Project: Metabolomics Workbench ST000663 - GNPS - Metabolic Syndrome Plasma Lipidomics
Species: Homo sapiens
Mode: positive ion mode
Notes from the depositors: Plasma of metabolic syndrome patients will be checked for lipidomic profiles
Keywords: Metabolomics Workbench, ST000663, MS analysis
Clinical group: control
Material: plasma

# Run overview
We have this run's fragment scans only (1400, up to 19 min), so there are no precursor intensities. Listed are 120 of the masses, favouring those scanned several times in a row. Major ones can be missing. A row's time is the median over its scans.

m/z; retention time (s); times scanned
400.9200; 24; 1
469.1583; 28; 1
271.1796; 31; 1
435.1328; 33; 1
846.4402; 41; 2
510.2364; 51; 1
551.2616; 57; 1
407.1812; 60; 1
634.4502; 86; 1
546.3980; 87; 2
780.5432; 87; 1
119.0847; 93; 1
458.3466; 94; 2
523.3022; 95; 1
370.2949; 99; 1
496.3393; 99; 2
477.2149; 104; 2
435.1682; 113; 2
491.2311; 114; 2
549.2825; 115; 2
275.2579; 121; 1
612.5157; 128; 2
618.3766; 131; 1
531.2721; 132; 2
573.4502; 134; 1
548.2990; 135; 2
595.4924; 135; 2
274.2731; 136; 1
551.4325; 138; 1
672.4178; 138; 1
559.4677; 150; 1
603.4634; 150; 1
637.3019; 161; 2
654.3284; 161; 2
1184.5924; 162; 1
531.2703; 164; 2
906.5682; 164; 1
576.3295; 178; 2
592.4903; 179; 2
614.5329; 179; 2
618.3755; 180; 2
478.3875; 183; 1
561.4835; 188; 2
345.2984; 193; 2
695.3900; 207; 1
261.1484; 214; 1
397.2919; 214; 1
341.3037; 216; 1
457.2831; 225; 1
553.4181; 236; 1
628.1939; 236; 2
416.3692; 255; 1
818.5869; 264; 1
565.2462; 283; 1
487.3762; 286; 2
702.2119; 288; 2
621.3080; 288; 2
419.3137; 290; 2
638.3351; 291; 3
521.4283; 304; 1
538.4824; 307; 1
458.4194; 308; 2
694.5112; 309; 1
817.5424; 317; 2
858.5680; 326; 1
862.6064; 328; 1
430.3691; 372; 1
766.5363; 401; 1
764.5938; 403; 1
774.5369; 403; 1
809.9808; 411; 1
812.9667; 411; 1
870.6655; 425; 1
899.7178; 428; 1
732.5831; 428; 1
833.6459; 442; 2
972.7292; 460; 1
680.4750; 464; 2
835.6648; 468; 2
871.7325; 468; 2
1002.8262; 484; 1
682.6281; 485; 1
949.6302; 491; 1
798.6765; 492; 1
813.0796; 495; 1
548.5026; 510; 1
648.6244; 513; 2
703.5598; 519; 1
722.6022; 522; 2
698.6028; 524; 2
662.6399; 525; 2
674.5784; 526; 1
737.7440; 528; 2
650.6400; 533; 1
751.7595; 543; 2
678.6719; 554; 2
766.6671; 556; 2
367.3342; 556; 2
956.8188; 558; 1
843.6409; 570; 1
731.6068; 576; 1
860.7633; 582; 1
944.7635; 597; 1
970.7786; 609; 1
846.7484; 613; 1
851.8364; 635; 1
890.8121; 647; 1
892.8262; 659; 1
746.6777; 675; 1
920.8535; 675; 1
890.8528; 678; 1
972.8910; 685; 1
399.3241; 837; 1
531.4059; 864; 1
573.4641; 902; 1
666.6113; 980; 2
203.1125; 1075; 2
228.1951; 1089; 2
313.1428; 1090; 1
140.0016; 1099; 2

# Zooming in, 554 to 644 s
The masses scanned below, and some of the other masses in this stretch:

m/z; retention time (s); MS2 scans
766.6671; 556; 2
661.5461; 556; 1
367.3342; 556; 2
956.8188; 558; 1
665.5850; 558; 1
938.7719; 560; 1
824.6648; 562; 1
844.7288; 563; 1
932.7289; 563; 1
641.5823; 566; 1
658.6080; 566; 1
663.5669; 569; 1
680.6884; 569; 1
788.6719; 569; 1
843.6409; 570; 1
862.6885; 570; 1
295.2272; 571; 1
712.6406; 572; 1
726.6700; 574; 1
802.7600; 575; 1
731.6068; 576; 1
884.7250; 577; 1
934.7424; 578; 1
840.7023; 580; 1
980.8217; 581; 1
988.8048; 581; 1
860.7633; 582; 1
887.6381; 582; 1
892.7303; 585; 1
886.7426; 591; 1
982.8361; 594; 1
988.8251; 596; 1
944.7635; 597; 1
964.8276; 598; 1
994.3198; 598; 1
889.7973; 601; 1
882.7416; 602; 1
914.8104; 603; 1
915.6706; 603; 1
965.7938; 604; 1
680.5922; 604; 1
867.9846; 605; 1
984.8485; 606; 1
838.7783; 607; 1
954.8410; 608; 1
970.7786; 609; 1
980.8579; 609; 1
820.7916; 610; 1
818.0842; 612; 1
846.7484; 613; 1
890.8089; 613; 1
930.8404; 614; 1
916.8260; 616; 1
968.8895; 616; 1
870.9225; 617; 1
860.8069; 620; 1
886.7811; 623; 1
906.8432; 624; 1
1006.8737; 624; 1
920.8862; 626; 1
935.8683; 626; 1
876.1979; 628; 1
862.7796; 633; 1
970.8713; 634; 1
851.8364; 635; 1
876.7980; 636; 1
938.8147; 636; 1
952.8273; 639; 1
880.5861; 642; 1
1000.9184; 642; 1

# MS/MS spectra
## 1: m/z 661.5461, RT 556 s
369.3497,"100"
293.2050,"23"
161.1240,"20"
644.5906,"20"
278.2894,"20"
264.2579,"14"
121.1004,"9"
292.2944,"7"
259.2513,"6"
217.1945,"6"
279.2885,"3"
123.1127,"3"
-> Candidate ion formulas, none certain: C40H73N2O5+, score 0.10.

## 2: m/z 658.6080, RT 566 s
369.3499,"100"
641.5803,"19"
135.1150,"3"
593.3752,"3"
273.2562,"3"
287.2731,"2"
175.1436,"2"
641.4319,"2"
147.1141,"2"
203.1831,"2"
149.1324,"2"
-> Candidate ion formulas, none certain: C41H81NNaO3+, score 0.28.

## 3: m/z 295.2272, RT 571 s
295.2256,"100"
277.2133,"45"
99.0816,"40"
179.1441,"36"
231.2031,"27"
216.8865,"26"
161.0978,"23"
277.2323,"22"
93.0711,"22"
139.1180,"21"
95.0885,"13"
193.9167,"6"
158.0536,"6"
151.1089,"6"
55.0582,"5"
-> The ion is C18H31O3+. A better scan would help confirm this.

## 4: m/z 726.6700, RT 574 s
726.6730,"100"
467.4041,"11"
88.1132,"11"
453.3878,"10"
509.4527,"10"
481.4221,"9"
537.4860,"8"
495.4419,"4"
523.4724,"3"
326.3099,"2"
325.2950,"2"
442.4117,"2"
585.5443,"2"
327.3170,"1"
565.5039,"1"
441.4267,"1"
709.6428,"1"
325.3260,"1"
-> By mass alone: 88.1132 C5H14N+.

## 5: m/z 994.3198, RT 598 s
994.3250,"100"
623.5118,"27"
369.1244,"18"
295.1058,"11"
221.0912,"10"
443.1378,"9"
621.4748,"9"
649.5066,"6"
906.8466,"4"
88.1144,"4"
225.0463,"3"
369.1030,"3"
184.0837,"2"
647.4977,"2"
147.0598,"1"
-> Likely siloxane background ion. A better scan would help confirm this. Confidence 0.93.

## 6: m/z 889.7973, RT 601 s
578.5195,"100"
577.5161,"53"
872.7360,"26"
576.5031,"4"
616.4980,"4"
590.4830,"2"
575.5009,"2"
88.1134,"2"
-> Best ion formula, uncertain: C56H106NO6+. What was isolated is the M+1 isotope of that ion.

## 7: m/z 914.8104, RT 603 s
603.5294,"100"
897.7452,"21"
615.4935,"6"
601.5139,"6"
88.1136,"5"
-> Best ion formula, uncertain: C58H108NO6+. The call may need more than this one scan.

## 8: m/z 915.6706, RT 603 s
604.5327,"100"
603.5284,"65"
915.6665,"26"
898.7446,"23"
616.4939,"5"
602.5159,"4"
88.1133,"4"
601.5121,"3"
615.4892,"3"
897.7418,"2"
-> Likely siloxane background ion. A better scan would help confirm this. Confidence 0.93.

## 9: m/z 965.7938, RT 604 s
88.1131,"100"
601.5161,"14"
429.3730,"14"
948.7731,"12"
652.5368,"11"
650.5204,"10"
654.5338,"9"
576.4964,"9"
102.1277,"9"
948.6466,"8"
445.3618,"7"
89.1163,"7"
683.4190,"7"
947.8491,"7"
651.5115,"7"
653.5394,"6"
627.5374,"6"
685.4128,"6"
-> Neutral losses: NH3 to 948.7731. By mass alone: 102.1277 C6H16N+, 88.1131 C5H14N+.

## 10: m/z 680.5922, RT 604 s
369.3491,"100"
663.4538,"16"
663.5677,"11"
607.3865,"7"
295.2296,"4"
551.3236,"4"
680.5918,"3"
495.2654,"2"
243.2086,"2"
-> Assigned product ions: 663.5677 C45H75O3+, 369.3491 C27H45+. Ion C45H78NO3+, likely [M+NH4]+ of C45H74O3; structure open. Confidence 1.00.

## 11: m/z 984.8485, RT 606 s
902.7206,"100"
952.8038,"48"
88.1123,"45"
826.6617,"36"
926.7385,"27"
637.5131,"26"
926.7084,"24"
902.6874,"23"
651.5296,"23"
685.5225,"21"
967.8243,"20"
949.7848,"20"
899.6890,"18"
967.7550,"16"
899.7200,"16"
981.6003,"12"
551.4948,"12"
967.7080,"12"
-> Best ion formula, uncertain: C60H115NNaO7+. Another ion of the same compound would help confirm this.

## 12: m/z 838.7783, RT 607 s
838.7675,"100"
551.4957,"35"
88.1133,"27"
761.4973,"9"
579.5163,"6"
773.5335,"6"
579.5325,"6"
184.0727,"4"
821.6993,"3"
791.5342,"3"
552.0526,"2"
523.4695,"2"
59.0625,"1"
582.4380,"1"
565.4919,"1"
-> The ion is C52H104NO6+. A better scan would help confirm this.

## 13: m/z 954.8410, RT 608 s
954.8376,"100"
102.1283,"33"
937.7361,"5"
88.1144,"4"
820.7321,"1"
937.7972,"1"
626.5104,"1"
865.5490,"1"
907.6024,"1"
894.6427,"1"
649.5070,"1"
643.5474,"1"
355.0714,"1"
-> Best ion formula, uncertain: C61H110NO6+. What was isolated is the M+2 isotope of that ion. Confidence 0.58.

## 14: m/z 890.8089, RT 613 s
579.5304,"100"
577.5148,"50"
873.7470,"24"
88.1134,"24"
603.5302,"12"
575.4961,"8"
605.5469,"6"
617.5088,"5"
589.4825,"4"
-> The ion is C56H108NO6+. A better scan would help confirm this. Confidence 0.95.

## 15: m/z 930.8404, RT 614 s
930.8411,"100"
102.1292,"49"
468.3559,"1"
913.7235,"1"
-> Best ion formula, uncertain: C59H112NO6+. A better scan would help confirm this.

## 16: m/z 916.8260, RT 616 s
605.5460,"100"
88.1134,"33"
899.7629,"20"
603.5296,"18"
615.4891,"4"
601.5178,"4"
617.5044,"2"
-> Best ion formula, uncertain: C58H110NO6+.

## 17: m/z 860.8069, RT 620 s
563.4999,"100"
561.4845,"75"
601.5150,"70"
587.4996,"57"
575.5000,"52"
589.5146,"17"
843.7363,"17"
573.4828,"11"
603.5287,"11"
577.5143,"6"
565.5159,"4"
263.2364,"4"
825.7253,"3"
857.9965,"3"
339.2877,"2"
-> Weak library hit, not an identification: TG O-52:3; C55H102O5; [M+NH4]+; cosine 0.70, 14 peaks.

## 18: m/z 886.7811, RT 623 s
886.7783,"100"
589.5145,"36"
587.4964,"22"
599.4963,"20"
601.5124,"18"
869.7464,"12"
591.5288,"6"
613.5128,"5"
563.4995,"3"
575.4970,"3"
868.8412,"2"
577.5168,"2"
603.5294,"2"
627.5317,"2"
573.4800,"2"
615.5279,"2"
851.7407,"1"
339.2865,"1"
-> The ion is C56H104NO6+. A better scan would help confirm this.

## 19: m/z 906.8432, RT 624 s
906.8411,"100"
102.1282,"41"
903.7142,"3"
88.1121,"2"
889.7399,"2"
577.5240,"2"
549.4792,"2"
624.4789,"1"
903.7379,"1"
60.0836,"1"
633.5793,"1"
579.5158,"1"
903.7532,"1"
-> Best ion formula, uncertain: C57H112NO6+. A better scan would help confirm this. Confidence 0.81.

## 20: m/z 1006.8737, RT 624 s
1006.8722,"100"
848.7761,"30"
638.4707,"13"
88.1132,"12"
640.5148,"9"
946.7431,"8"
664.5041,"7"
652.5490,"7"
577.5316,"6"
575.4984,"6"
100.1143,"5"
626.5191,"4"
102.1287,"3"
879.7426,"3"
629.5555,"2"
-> Fragment formulas: 879.7426 C57H99O6+, 848.7761 C53H102NO6+, 652.5490 C39H74NO6+, 577.5316 C41H69O+. Best ion formula, uncertain: C65H116NO6+. Confidence 0.80.

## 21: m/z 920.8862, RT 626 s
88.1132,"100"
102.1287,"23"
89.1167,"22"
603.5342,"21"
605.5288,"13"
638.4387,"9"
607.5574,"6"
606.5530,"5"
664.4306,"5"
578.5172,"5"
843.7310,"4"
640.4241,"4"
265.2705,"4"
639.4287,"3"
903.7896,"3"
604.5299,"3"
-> By mass alone: 102.1287 C6H16N+, 88.1132 C5H14N+.

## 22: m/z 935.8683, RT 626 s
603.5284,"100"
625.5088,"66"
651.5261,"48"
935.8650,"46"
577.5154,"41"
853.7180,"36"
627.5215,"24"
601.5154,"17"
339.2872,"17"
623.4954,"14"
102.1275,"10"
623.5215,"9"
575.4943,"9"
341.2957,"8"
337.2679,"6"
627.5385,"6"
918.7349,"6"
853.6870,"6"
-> Best ion formula, uncertain: C58H115N2O6+. Another ion of the same compound would help confirm this.

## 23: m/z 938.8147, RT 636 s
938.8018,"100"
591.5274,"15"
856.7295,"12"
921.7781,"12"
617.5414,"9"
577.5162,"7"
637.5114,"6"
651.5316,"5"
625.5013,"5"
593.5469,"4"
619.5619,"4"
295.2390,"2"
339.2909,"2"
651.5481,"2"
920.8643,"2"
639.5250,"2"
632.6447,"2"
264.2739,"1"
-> The ion is C60H108NO6+. A better scan would help confirm this. Confidence 0.96.

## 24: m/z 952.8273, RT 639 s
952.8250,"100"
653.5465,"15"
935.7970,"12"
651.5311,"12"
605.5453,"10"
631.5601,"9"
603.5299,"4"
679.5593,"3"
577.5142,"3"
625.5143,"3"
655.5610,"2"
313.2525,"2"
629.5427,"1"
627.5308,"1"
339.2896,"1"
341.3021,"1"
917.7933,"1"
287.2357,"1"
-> Peaks explained: 653.5465 C43H73O4+, 651.5311 C43H71O4+, 625.5143 C41H69O4+. The ion is C61H110NO6+.

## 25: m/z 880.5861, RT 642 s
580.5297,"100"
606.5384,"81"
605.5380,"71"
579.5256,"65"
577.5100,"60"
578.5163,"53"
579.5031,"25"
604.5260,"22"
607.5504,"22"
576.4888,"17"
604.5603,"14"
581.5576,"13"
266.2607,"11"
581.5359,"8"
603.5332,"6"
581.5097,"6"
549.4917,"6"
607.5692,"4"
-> Assigned ions: 603.5332 C39H71O4+, 580.5297 C36H70NO4+, 578.5163 C36H68NO4+, 549.4917 C35H65O4+. Best ion formula, uncertain: C45H87NO13P+. Confidence 0.64.
Candidates for C45H86NO13P [M+H]+, with the chance of each: 0.08 CCCCCCCCC=CCCCCCCCC(=O)OC(COC(=O)CCCCCCCCCCCCCCC)COP(=O)(O)OCCNCC1(O)OCC(O)C(O)C1O; 0.92 other

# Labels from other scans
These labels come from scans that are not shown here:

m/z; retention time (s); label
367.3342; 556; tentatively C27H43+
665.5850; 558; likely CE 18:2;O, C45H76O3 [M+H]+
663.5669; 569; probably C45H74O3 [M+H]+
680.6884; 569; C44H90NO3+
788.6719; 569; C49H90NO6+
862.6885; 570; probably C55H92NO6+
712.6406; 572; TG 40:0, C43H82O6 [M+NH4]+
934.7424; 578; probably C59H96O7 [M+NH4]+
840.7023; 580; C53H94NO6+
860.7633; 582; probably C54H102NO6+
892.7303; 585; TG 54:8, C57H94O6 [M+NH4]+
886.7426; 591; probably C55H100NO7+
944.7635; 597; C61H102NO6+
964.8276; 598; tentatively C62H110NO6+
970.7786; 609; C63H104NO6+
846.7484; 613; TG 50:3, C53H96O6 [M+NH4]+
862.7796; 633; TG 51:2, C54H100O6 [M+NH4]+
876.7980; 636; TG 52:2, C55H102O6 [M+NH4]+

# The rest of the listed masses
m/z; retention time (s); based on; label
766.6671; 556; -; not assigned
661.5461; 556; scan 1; not assigned
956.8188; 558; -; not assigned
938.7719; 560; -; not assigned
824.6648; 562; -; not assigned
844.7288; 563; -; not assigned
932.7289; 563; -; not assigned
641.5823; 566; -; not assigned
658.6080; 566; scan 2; not assigned
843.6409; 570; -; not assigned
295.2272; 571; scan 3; probably C18H31O3+
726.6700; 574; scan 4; not assigned
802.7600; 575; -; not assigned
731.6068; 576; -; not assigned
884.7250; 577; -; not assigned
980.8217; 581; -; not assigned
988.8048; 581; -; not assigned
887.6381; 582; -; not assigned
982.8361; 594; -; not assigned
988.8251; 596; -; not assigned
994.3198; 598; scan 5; probably a siloxane background ion
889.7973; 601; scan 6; perhaps an isotope peak of C56H106NO6+
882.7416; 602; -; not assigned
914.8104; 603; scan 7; tentatively C58H108NO6+
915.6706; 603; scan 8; probably a siloxane background ion
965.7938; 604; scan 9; not assigned
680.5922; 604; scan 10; probably C45H74O3 [M+NH4]+
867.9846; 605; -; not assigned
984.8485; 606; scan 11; tentatively C60H115NNaO7+
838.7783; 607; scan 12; probably C52H104NO6+
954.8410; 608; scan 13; perhaps an isotope peak of C61H110NO6+
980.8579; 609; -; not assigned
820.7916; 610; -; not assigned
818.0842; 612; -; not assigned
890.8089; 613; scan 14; probably C56H108NO6+
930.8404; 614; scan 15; tentatively C59H112NO6+
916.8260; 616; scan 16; tentatively C58H110NO6+
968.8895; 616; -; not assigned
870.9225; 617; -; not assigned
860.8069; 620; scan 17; not assigned
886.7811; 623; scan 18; probably C56H104NO6+
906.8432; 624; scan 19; tentatively C57H112NO6+
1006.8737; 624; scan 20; tentatively C65H116NO6+
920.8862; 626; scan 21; not assigned
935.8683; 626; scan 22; tentatively C58H115N2O6+
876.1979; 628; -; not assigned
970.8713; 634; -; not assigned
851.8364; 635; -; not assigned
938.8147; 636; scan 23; probably C60H108NO6+
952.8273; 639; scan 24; probably C61H110NO6+
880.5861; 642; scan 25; tentatively C45H87NO13P+
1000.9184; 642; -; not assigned